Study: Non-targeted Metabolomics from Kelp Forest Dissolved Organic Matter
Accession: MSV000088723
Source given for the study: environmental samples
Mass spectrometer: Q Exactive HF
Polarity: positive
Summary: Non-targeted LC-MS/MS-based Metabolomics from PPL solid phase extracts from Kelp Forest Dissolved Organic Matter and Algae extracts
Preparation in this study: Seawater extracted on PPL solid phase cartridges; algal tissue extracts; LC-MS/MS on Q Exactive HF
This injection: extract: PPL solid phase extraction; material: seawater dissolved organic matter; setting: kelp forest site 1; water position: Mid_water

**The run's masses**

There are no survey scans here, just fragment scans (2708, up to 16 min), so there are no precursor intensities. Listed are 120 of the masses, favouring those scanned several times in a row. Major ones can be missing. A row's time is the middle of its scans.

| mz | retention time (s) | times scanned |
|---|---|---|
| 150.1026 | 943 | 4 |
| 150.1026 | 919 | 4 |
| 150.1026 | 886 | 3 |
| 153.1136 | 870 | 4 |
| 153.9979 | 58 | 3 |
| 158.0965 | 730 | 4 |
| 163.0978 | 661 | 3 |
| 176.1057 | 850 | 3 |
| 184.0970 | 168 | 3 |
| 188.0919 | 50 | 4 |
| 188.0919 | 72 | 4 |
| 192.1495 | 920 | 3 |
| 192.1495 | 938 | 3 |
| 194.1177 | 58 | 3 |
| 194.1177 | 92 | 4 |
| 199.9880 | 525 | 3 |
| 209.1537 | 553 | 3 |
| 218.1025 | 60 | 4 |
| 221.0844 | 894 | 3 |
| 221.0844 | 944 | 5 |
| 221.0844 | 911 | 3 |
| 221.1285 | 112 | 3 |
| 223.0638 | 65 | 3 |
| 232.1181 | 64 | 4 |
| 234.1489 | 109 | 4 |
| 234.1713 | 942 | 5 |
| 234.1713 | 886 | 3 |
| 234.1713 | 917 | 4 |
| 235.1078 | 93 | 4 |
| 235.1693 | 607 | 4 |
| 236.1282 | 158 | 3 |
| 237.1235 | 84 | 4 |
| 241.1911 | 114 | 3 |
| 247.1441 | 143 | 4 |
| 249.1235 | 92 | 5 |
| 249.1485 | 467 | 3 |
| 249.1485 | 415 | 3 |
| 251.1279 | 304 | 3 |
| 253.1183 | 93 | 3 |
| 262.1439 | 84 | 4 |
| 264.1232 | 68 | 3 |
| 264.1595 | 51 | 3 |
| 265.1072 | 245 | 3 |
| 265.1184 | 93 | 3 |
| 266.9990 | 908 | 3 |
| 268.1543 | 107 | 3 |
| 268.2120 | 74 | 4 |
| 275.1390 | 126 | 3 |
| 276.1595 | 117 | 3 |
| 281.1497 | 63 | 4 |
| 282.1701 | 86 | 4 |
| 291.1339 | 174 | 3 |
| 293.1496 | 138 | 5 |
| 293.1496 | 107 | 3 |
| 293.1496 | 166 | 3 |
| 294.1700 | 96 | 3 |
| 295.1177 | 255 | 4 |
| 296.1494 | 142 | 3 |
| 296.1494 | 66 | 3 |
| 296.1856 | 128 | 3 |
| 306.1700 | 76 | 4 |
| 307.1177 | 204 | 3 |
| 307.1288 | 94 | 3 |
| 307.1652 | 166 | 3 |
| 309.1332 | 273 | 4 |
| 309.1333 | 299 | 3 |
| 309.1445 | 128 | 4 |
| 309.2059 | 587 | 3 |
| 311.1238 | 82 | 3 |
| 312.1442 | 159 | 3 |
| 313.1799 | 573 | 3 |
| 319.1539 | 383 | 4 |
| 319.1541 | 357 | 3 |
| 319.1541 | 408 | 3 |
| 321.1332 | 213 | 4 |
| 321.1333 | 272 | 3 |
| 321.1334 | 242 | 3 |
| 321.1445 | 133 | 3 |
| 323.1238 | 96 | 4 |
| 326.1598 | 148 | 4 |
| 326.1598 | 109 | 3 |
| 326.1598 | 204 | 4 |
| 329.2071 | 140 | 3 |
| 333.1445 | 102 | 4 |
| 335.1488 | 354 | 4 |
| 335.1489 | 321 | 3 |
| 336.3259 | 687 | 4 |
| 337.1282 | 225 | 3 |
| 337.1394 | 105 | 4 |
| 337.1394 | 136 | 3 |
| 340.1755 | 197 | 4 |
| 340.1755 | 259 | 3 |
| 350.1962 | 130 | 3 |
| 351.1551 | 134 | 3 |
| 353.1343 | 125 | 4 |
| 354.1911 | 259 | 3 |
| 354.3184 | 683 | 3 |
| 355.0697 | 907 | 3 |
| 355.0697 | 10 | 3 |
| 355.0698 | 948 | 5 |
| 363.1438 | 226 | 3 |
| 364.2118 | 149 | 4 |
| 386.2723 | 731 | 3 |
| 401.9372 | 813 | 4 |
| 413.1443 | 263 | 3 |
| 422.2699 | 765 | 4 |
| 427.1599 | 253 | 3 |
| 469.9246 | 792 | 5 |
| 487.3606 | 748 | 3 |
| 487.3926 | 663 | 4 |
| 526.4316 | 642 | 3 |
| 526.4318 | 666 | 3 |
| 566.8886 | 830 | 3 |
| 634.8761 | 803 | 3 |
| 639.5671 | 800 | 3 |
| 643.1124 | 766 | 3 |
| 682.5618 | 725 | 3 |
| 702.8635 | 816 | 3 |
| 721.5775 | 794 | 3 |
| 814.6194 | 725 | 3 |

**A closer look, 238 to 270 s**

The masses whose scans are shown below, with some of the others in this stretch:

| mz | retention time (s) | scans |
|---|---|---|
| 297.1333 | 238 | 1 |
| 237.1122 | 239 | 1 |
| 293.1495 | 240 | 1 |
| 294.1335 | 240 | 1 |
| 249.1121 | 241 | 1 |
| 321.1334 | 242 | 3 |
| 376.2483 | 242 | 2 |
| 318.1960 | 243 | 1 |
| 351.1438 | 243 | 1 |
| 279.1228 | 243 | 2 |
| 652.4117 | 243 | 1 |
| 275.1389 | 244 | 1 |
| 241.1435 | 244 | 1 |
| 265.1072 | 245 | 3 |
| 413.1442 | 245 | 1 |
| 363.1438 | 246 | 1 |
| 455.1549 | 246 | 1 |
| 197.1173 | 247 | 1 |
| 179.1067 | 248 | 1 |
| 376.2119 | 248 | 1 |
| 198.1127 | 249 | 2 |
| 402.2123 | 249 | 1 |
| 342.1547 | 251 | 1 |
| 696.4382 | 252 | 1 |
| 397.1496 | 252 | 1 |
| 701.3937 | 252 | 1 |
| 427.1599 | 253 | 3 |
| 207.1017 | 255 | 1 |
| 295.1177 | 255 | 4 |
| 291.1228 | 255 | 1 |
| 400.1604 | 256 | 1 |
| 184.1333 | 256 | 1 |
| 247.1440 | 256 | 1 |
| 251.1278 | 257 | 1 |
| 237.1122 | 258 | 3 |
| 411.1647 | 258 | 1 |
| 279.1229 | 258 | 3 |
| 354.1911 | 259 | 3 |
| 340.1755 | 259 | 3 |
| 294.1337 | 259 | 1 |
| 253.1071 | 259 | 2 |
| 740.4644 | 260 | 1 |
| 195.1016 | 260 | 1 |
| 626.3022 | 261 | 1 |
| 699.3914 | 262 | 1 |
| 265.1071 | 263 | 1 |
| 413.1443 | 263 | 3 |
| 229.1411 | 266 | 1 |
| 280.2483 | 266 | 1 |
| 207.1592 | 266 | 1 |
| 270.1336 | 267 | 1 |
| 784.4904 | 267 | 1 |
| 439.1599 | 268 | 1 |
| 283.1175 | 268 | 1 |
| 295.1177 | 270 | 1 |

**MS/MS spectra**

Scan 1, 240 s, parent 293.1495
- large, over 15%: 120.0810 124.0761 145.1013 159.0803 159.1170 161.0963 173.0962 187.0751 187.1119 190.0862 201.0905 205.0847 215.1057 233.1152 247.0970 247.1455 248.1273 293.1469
Precursor loses CH2O2 to 247.1455. Fragments with one fitting formula: 159.1170 C12H15+, 159.0803 C11H11O+, 145.1013 C11H13+, 124.0761 C7H10NO+, 120.0810 C8H10N+.

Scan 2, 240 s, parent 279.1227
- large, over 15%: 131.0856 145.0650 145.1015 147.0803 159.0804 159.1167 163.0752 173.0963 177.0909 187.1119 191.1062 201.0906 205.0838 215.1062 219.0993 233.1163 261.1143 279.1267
Precursor loses CH2O2 + H2O to 215.1062, C5H8O4 to 147.0803. Fragments with one fitting formula: 159.1167 C12H15+, 159.0804 C11H11O+, 147.0803 C10H11O+, 145.1015 C11H13+, 131.0856 C10H11+.

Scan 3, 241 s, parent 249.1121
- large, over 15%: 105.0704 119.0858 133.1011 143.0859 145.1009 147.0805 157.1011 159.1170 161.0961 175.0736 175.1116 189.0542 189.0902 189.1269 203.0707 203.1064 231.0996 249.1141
Composition C14H17O4+; not identified further. (p = 0.99).
Annotated peaks:
  m/z 105.0704 C8H9+
  m/z 119.0858 C9H11+
  m/z 133.1011 C10H13+
  m/z 143.0859 C11H11+
  m/z 145.1009 C11H13+
  m/z 147.0805 C10H11O+
  m/z 157.1011 C12H13+ (loss of C2H4O4)
  m/z 159.1170 C12H15+ (loss of C2H2O4)
  m/z 161.0961 C11H13O+ (loss of C3H4O3)
  m/z 175.1116 C12H15O+ (loss of C2H2O3)
  m/z 189.0542 C11H9O3+ (loss of C3H8O)
  m/z 203.0707 C12H11O3+ (loss of C2H6O)
  m/z 203.1064 C13H15O2+ (loss of CH2O2)
  m/z 249.1141 C14H17O4+ (precursor)

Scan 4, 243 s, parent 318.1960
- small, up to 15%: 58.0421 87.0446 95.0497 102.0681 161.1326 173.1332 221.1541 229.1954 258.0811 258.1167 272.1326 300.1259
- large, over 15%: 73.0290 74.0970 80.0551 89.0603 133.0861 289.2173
Fragments with one fitting formula: 173.1332 C13H17+, 161.1326 C12H17+, 95.0497 C6H7O+, 89.0603 C4H9O2+, 87.0446 C4H7O2+, 74.0970 C4H12N+, 73.0290 C3H5O2+.

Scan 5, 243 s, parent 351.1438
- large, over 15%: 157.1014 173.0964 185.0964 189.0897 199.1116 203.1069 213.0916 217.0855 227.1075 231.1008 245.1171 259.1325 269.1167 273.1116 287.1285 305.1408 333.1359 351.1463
Ion C18H23O7+, likely [M+H]+ of C18H22O7; structure open. (p = 0.91).
Annotated peaks:
  m/z 157.1014 C12H13+
  m/z 173.0964 C12H13O+
  m/z 185.0964 C13H13O+
  m/z 199.1116 C14H15O+
  m/z 203.1069 C13H15O2+
  m/z 213.0916 C14H13O2+
  m/z 217.0855 C13H13O3+
  m/z 227.1075 C15H15O2+
  m/z 245.1171 C15H17O3+
  m/z 259.1325 C16H19O3+ (loss of C2H4O4)
  m/z 287.1285 C17H19O4+ (loss of CH2O2 + H2O)
  m/z 351.1463 C18H23O7+ (precursor)

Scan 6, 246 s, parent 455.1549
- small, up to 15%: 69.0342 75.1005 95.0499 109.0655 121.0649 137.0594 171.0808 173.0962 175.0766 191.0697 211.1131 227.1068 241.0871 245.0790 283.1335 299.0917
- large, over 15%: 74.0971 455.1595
Best ion formula, uncertain: C21H27O11+.

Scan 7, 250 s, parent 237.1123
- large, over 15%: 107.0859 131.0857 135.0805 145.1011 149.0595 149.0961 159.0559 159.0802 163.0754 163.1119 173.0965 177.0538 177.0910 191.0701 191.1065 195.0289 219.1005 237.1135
Ion C13H17O4+, likely [M+H]+ of C13H16O4; structure open. (p = 0.85).
Annotated peaks:
  m/z 107.0859 C8H11+
  m/z 131.0857 C10H11+
  m/z 135.0805 C9H11O+
  m/z 145.1011 C11H13+ (loss of C2H4O4)
  m/z 149.0595 C9H9O2+ (loss of C4H8O2)
  m/z 149.0961 C10H13O+ (loss of C3H4O3)
  m/z 159.0802 C11H11O+ (loss of C2H6O3)
  m/z 163.0754 C10H11O2+ (loss of C3H6O2)
  m/z 163.1119 C11H15O+ (loss of C2H2O3)
  m/z 173.0965 C12H13O+ (loss of CH2O2 + H2O)
  m/z 177.0910 C11H13O2+ (loss of C2H4O2)
  m/z 191.0701 C11H11O3+ (loss of C2H6O)
  m/z 191.1065 C12H15O2+ (loss of CH2O2)
  m/z 237.1135 C13H17O4+ (precursor)

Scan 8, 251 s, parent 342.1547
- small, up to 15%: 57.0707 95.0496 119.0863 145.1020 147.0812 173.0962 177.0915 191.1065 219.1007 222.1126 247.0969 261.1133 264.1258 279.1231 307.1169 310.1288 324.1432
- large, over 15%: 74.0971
Composition C16H24NO7+; not identified further. (p = 0.97).
Annotated peaks:
  m/z 57.0707 C4H9+
  m/z 95.0496 C6H7O+
  m/z 119.0863 C9H11+
  m/z 145.1020 C11H13+
  m/z 147.0812 C10H11O+
  m/z 173.0962 C12H13O+
  m/z 177.0915 C11H13O2+
  m/z 191.1065 C12H15O2+
  m/z 222.1126 C12H16NO3+
  m/z 247.0969 C14H15O4+
  m/z 261.1133 C15H17O4+
  m/z 279.1231 C15H19O5+ (loss of CH5NO2)
  m/z 310.1288 C15H20NO6+ (loss of CH4O)

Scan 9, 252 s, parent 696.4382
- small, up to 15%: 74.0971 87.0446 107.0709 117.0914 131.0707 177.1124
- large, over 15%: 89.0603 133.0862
[M+NH4]+ of C30H62O16, probably HO-PEG15-OH, OCCOCCOCCOCCOCCOCCOCCOCCOCCOCCOCCOCCOCCOCCOCCO. (p = 0.89). Likely class: Organooxygen compounds.
Annotated peaks:
  m/z 87.0446 C4H7O2+
  m/z 89.0603 C4H9O2+ (*CCOCCO)
  m/z 133.0862 C6H13O3+ (*CCOCCOCCO)
  m/z 177.1124 C8H17O4+ (*CCOCCOCCOCCO)
Possible structures for C30H62O16 [M+NH4]+ (probability):
  HO-PEG15-OH, OCCOCCOCCOCCOCCOCCOCCOCCOCCOCCOCCOCCOCCOCCOCCO 89%
  none of these 11%

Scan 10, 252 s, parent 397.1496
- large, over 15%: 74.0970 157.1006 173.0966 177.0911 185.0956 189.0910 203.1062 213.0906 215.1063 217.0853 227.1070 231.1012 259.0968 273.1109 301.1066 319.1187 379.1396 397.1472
Ion C19H25O9+, likely [M+H]+ of C19H24O9; structure open. (p = 0.77).
Annotated peaks:
  m/z 157.1006 C12H13+
  m/z 173.0966 C12H13O+
  m/z 177.0911 C11H13O2+
  m/z 185.0956 C13H13O+
  m/z 189.0910 C12H13O2+
  m/z 203.1062 C13H15O2+
  m/z 213.0906 C14H13O2+
  m/z 215.1063 C14H15O2+
  m/z 227.1070 C15H15O2+
  m/z 231.1012 C14H15O3+
  m/z 259.0968 C15H15O4+
  m/z 319.1187 C17H19O6+ (loss of C2H6O3)
  m/z 379.1396 C19H23O8+ (loss of H2O)
  m/z 397.1472 C19H25O9+ (precursor)
Possible structures for C19H24O9 [M+H]+ (probability):
  Hirsutolide, CC(=O)OCC1=C2C(=CC3(C)CCC(O)(O3)C(C)(O)CC2OC(C)=O)OC1=O 38%
  CC1=CC2OC3C(OC(=O)CCC(=O)O)CC(C)(C34CO4)C2(CO)C(O)C1=O 11%
  CC(=O)OC1C(=O)C(C)=CC2OC3C(O)C(OC(C)=O)C(C)(C34CO4)C21CO 7%
  none of these 44%

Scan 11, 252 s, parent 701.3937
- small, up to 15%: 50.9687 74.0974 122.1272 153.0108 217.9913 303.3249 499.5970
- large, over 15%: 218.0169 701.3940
Appears at about the same time as scan 9, and the two masses fit one molecule, C30H62O16, as [M+NH4]+ there and [M+Na]+ here. That would make the ion C30H62NaO16+.

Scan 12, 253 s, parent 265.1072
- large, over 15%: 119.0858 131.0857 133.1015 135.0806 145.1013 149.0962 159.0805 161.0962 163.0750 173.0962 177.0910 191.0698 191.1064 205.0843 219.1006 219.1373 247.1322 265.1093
Precursor loses C2H2O3 to 191.1064. Fragments with one fitting formula: 149.0962 C10H13O+, 145.1013 C11H13+, 135.0806 C9H11O+, 133.1015 C10H13+, 131.0857 C10H11+, 119.0858 C9H11+.

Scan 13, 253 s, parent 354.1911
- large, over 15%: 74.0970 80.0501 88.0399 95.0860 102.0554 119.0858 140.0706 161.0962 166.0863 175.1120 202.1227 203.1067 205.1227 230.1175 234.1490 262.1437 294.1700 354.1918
Ion C18H28NO6+, likely [M+H]+ of C18H27NO6; structure open. (p = 0.97).
Annotated peaks:
  m/z 74.0970 C4H12N+
  m/z 80.0501 C5H6N+
  m/z 88.0399 C3H6NO2+
  m/z 95.0860 C7H11+
  m/z 102.0554 C4H8NO2+
  m/z 119.0858 C9H11+
  m/z 140.0706 C7H10NO2+
  m/z 161.0962 C11H13O+
  m/z 166.0863 C9H12NO2+
  m/z 175.1120 C12H15O+
  m/z 202.1227 C13H16NO+
  m/z 203.1067 C13H15O2+
  m/z 205.1227 C13H17O2+
  m/z 234.1490 C14H20NO2+
  m/z 262.1437 C15H20NO3+ (loss of C3H8O3)
  m/z 294.1700 C16H24NO4+ (loss of C2H4O2)
  m/z 354.1918 C18H28NO6+ (precursor)
Possible structures for C18H27NO6 [M+H]+ (probability):
  COC(=O)CC1C(C(C)=CC=CC(C)C(=O)OC)CNC1C(=O)OC (in silico) 14%
  none of these 86%

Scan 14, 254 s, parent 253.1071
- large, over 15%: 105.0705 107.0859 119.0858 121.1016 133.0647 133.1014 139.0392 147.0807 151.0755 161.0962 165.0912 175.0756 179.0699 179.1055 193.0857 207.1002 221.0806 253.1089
Composition C13H17O5+; not identified further. (p = 1.00).
Annotated peaks:
  m/z 105.0705 C8H9+
  m/z 107.0859 C8H11+
  m/z 119.0858 C9H11+
  m/z 121.1016 C9H13+
  m/z 133.0647 C9H9O+
  m/z 133.1014 C10H13+
  m/z 139.0392 C7H7O3+
  m/z 147.0807 C10H11O+
  m/z 151.0755 C9H11O2+
  m/z 161.0962 C11H13O+ (loss of C2H4O4)
  m/z 165.0912 C10H13O2+ (loss of C3H4O3)
  m/z 175.0756 C11H11O2+ (loss of C2H6O3)
  m/z 179.0699 C10H11O3+ (loss of C3H6O2)
  m/z 193.0857 C11H13O3+ (loss of C2H4O2)
  m/z 221.0806 C12H13O4+ (loss of CH4O)
  m/z 253.1089 C13H17O5+ (precursor)

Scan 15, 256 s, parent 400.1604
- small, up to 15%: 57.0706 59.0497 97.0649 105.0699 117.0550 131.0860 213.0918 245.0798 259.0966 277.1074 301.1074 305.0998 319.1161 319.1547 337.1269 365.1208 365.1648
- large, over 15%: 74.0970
Best ion formula, uncertain: C18H26NO9+. (p = 0.73).
Annotated peaks:
  m/z 57.0706 C4H9+
  m/z 59.0497 C3H7O+
  m/z 74.0970 C4H12N+
  m/z 117.0550 C5H9O3+

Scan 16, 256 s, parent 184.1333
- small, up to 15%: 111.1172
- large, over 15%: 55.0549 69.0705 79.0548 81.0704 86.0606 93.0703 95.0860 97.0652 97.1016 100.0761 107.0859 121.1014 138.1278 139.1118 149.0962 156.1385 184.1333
Composition C10H18NO2+; not identified further. (p = 1.00).
Annotated peaks:
  m/z 55.0549 C4H7+
  m/z 69.0705 C5H9+
  m/z 79.0548 C6H7+
  m/z 81.0704 C6H9+
  m/z 86.0606 C4H8NO+ (loss of C6H10O)
  m/z 93.0703 C7H9+ (loss of C3H9NO2)
  m/z 95.0860 C7H11+ (loss of C3H7NO2)
  m/z 97.0652 C6H9O+ (loss of C4H9NO)
  m/z 97.1016 C7H13+ (loss of C3H5NO2)
  m/z 100.0761 C5H10NO+ (loss of C5H8O)
  m/z 107.0859 C8H11+ (loss of C2H7NO2)
  m/z 111.1172 C8H15+ (loss of C2H3NO2)
  m/z 121.1014 C9H13+ (loss of CH5NO2)
  m/z 138.1278 C9H16N+ (loss of CH2O2)
  m/z 139.1118 C9H15O+ (loss of CH3NO)
  m/z 149.0962 C10H13O+ (loss of H2O + NH3)
  m/z 156.1385 C9H18NO+ (loss of CO)
  m/z 184.1333 C10H18NO2+ (precursor)
Possible structures (probability):
  azacycloundecane-2,11-dione, O=C1CCCCCCCCC(=O)N1 as [M+H]+ 5%
  10-amino-10-oxodecanoic acid, NC(=O)CCCCCCCCC(=O)O as [M+H-H2O]+ 5%
  none of these 90%

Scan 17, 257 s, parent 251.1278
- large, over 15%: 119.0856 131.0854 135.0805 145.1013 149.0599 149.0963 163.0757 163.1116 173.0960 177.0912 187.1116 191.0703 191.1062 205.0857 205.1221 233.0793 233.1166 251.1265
Precursor loses H2O to 233.1166, CH2O2 to 205.1221, C2H6O to 205.0857, C2H4O2 to 191.1062. Fragments with one fitting formula: 173.0960 C12H13O+, 163.1116 C11H15O+, 149.0963 C10H13O+, 145.1013 C11H13+, 135.0805 C9H11O+, 131.0854 C10H11+, 119.0856 C9H11+.

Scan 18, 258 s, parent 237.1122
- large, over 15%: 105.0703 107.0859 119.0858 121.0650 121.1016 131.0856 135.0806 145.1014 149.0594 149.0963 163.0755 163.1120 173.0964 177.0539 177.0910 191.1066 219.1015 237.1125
Level 3: related to the [M+H]+ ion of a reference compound, CC(C(=O)O)=C1CCC2(C)CCC(=O)C(C)C2C1=O, with -C2H4 (-28.0313 Da). 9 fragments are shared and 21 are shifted. Likely C13H16O4, observed as [M+H]+. The link is tentative.
Annotated peaks:
  m/z 105.0703 C8H9+
  m/z 107.0859 C8H11+
  m/z 119.0858 C9H11+
  m/z 121.0650 C8H9O+
  m/z 121.1016 C9H13+
  m/z 131.0856 C10H11+
  m/z 135.0806 C9H11O+
  m/z 145.1014 C11H13+ (loss of C2H4O4)
  m/z 149.0594 C9H9O2+ (loss of C4H8O2)
  m/z 149.0963 C10H13O+ (loss of C3H4O3)
  m/z 163.0755 C10H11O2+ (loss of C3H6O2)
  m/z 163.1120 C11H15O+ (loss of C2H2O3)
  m/z 173.0964 C12H13O+ (loss of CH2O2 + H2O)
  m/z 177.0910 C11H13O2+ (loss of C2H4O2)
  m/z 191.1066 C12H15O2+ (loss of CH2O2)
  m/z 219.1015 C13H15O3+ (loss of H2O)
  m/z 237.1125 C13H17O4+ (precursor)

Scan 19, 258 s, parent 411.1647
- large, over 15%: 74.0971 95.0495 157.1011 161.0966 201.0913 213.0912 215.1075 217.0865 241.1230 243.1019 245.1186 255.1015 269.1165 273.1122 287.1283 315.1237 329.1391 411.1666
Best ion formula, uncertain: C20H27O9+. (p = 0.57).
Annotated peaks:
  m/z 95.0495 C6H7O+
  m/z 157.1011 C12H13+
  m/z 161.0966 C11H13O+
  m/z 201.0913 C13H13O2+
  m/z 213.0912 C14H13O2+
  m/z 215.1075 C14H15O2+
  m/z 217.0865 C13H13O3+
  m/z 241.1230 C16H17O2+
  m/z 243.1019 C15H15O3+
  m/z 245.1186 C15H17O3+
  m/z 273.1122 C16H17O4+
  m/z 287.1283 C17H19O4+
  m/z 315.1237 C18H19O5+
  m/z 329.1391 C19H21O5+
  m/z 411.1666 C20H27O9+ (precursor)

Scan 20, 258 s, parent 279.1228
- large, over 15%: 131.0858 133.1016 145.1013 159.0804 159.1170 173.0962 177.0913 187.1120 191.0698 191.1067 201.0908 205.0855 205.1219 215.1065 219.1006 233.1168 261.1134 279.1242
Composition C15H19O5+; not identified further. (p = 1.00).
Annotated peaks:
  m/z 131.0858 C10H11+
  m/z 133.1016 C10H13+
  m/z 145.1013 C11H13+
  m/z 159.0804 C11H11O+
  m/z 159.1170 C12H15+
  m/z 173.0962 C12H13O+
  m/z 177.0913 C11H13O2+
  m/z 187.1120 C13H15O+ (loss of C2H4O4)
  m/z 191.0698 C11H11O3+ (loss of C4H8O2)
  m/z 191.1067 C12H15O2+ (loss of C3H4O3)
  m/z 201.0908 C13H13O2+ (loss of C2H6O3)
  m/z 205.0855 C12H13O3+ (loss of C3H6O2)
  m/z 205.1219 C13H17O2+ (loss of C2H2O3)
  m/z 215.1065 C14H15O2+ (loss of CH2O2 + H2O)
  m/z 233.1168 C14H17O3+ (loss of CH2O2)
  m/z 261.1134 C15H17O4+ (loss of H2O)
  m/z 279.1242 C15H19O5+ (precursor)

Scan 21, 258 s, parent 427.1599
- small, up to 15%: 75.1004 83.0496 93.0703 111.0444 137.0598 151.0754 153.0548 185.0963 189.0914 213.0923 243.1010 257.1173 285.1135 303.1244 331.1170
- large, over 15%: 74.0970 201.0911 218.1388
Best ion formula, uncertain: C20H27O10+. This scan alone may not settle the call.

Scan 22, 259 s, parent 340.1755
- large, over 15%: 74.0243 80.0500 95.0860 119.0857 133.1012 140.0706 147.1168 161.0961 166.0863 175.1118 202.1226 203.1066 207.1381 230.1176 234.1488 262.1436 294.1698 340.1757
Ion C17H26NO6+, likely [M+H]+ of C17H25NO6; structure open. (p = 0.81).
Annotated peaks:
  m/z 74.0243 C2H4NO2+
  m/z 80.0500 C5H6N+
  m/z 95.0860 C7H11+
  m/z 119.0857 C9H11+
  m/z 133.1012 C10H13+
  m/z 140.0706 C7H10NO2+
  m/z 147.1168 C11H15+
  m/z 161.0961 C11H13O+
  m/z 166.0863 C9H12NO2+
  m/z 175.1118 C12H15O+
  m/z 202.1226 C13H16NO+
  m/z 203.1066 C13H15O2+
  m/z 207.1381 C13H19O2+
  m/z 230.1176 C14H16NO2+
  m/z 234.1488 C14H20NO2+
  m/z 262.1436 C15H20NO3+ (loss of C2H6O3)
  m/z 294.1698 C16H24NO4+ (loss of CH2O2)
  m/z 340.1757 C17H26NO6+ (precursor)

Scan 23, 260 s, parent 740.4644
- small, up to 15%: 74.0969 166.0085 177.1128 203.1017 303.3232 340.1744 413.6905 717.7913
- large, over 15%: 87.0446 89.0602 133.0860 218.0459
[M+NH4]+ of C32H66O17, probably HO-PEG16-OH, OCCOCCOCCOCCOCCOCCOCCOCCOCCOCCOCCOCCOCCOCCOCCOCCO. (p = 0.81).
Annotated peaks:
  m/z 87.0446 C4H7O2+
  m/z 89.0602 C4H9O2+ (*CCOCCO)
  m/z 133.0860 C6H13O3+ (*CCOCCOCCO)
  m/z 177.1128 C8H17O4+ (*CCOCCOCCOCCO)
  m/z 218.0459 C11H8NO4+
Possible structures for C32H66O17 [M+NH4]+ (probability):
  HO-PEG16-OH, OCCOCCOCCOCCOCCOCCOCCOCCOCCOCCOCCOCCOCCOCCOCCOCCO 81%
  none of these 19%

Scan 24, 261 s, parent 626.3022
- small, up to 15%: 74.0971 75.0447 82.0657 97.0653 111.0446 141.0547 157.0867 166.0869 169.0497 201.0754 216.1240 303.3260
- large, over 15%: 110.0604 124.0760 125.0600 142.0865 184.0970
Tentative formulas, best first: C27H48NO15+, score 0.87. Assuming C27H48NO15+: fragment formulas: 216.1240 C10H18NO4+, 184.0970 C9H14NO3+, 169.0497 C8H9O4+, 125.0600 C7H9O2+, 75.0447 C3H7O2+.

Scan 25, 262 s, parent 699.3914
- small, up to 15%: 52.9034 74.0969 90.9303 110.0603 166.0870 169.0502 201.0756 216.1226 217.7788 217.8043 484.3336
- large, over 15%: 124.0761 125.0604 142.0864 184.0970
Fragments with one fitting formula: 166.0870 C9H12NO2+, 142.0864 C7H12NO2+, 125.0604 C7H9O2+, 124.0761 C7H10NO+, 110.0603 C6H8NO+.

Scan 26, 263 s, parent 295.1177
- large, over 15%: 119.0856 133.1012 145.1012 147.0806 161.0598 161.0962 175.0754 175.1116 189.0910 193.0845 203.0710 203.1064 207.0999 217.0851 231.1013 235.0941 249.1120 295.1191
Ion C15H19O6+, likely [M+H]+ of C15H18O6; structure open. (p = 0.85).
Annotated peaks:
  m/z 119.0856 C9H11+
  m/z 133.1012 C10H13+
  m/z 145.1012 C11H13+
  m/z 147.0806 C10H11O+
  m/z 161.0598 C10H9O2+
  m/z 161.0962 C11H13O+
  m/z 175.0754 C11H11O2+
  m/z 175.1116 C12H15O+
  m/z 189.0910 C12H13O2+
  m/z 203.0710 C12H11O3+ (loss of C3H8O3)
  m/z 203.1064 C13H15O2+ (loss of C2H4O4)
  m/z 231.1013 C14H15O3+ (loss of CH2O2 + H2O)
  m/z 249.1120 C14H17O4+ (loss of CH2O2)
  m/z 295.1191 C15H19O6+ (precursor)

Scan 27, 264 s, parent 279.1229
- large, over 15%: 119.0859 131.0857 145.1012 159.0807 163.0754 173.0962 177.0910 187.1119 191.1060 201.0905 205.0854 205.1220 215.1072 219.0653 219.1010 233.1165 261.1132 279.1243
Composition C15H19O5+; not identified further. (p = 1.00).
Annotated peaks:
  m/z 119.0859 C9H11+
  m/z 131.0857 C10H11+
  m/z 145.1012 C11H13+
  m/z 159.0807 C11H11O+
  m/z 163.0754 C10H11O2+
  m/z 173.0962 C12H13O+
  m/z 177.0910 C11H13O2+
  m/z 187.1119 C13H15O+ (loss of C2H4O4)
  m/z 201.0905 C13H13O2+ (loss of C2H6O3)
  m/z 205.0854 C12H13O3+ (loss of C3H6O2)
  m/z 205.1220 C13H17O2+ (loss of C2H2O3)
  m/z 215.1072 C14H15O2+ (loss of CH2O2 + H2O)
  m/z 219.0653 C12H11O4+ (loss of C3H8O)
  m/z 261.1132 C15H17O4+ (loss of H2O)
  m/z 279.1243 C15H19O5+ (precursor)

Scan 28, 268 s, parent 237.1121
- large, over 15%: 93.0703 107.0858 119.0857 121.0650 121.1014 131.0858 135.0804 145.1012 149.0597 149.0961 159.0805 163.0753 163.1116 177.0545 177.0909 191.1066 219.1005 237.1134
Composition C13H17O4+; not identified further. (p = 1.00).
Annotated peaks:
  m/z 93.0703 C7H9+
  m/z 107.0858 C8H11+
  m/z 119.0857 C9H11+
  m/z 121.0650 C8H9O+
  m/z 121.1014 C9H13+
  m/z 131.0858 C10H11+
  m/z 135.0804 C9H11O+
  m/z 145.1012 C11H13+ (loss of C2H4O4)
  m/z 149.0597 C9H9O2+ (loss of C4H8O2)
  m/z 149.0961 C10H13O+ (loss of C3H4O3)
  m/z 159.0805 C11H11O+ (loss of C2H6O3)
  m/z 163.0753 C10H11O2+ (loss of C3H6O2)
  m/z 163.1116 C11H15O+ (loss of C2H2O3)
  m/z 177.0545 C10H9O3+ (loss of C3H8O)
  m/z 177.0909 C11H13O2+ (loss of C2H4O2)
  m/z 191.1066 C12H15O2+ (loss of CH2O2)
  m/z 237.1134 C13H17O4+ (precursor)

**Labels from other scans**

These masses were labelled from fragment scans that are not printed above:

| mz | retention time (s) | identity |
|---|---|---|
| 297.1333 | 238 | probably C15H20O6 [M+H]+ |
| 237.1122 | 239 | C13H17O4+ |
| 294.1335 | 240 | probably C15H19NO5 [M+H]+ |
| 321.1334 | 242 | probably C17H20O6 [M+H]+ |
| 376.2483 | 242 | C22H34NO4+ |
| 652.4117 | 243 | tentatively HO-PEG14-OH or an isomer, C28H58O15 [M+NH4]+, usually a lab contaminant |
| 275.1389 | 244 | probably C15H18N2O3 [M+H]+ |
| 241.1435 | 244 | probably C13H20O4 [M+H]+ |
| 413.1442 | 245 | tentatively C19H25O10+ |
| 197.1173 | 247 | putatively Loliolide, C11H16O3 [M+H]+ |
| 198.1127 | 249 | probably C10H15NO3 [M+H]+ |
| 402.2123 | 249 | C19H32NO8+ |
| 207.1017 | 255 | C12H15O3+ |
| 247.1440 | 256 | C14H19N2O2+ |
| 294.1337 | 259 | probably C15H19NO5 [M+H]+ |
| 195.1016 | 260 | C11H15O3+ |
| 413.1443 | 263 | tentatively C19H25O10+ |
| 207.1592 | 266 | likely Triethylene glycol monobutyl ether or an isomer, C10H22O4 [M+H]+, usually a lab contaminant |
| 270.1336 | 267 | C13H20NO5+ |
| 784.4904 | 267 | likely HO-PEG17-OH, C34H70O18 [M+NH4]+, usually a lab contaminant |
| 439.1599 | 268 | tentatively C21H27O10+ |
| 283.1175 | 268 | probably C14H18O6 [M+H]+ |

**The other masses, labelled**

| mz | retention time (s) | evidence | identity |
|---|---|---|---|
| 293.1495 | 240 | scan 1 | unassigned |
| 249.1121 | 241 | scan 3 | C14H17O4+ |
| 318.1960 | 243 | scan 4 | unassigned |
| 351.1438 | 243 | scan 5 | probably C18H22O7 [M+H]+ |
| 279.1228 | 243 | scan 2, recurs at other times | unassigned (perhaps background, or a peak's tail) |
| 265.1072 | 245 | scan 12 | unassigned |
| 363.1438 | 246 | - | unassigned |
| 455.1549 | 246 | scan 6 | tentatively C21H27O11+ |
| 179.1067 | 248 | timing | probably [M+H-H2O]+ of the molecule that gives 197.1173 (putatively Loliolide) |
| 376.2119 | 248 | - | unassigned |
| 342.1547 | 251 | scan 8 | C16H24NO7+ |
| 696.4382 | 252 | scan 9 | likely HO-PEG15-OH, C30H62O16 [M+NH4]+, usually a lab contaminant |
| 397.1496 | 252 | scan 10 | probably C19H24O9 [M+H]+ |
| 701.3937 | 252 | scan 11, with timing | probably [M+Na]+ of the molecule that gives 696.4382 (likely HO-PEG15-OH), usually a lab contaminant |
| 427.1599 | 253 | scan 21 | tentatively C20H27O10+ |
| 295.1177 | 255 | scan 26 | probably C15H18O6 [M+H]+ |
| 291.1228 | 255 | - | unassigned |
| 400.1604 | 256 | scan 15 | tentatively C18H26NO9+ |
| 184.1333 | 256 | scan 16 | C10H18NO2+ |
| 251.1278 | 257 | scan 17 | unassigned |
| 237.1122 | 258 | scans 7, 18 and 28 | probably C13H16O4 [M+H]+ |
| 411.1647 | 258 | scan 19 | tentatively C20H27O9+ |
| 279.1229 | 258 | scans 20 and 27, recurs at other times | C15H19O5+ (perhaps background, or a peak's tail) |
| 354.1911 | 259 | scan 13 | probably C18H27NO6 [M+H]+ |
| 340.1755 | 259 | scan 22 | probably C17H25NO6 [M+H]+ |
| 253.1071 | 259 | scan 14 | C13H17O5+ |
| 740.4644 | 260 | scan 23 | likely HO-PEG16-OH, C32H66O17 [M+NH4]+, usually a lab contaminant |
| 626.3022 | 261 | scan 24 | unassigned |
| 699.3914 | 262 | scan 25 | unassigned |
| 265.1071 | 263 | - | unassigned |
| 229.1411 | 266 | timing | probably [M+Na]+ of the molecule that gives 207.1592 (likely Triethylene glycol monobutyl ether or an isomer), usually a lab contaminant |
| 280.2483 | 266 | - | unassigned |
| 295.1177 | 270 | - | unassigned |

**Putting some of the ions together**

- At 247 s, 2 masses probably come from one molecule, putatively Loliolide (C11H16O3): 197.1173 [M+H]+ and 179.1067 [M+H-H2O]+.
- At 252 s, 2 masses probably come from one molecule, likely HO-PEG15-OH (C30H62O16), usually a lab contaminant: 696.4382 [M+NH4]+ and 701.3937 [M+Na]+.
- At 266 s, 2 masses probably come from one molecule, likely Triethylene glycol monobutyl ether or an isomer (C10H22O4), usually a lab contaminant: 207.1592 [M+H]+ and 229.1411 [M+Na]+.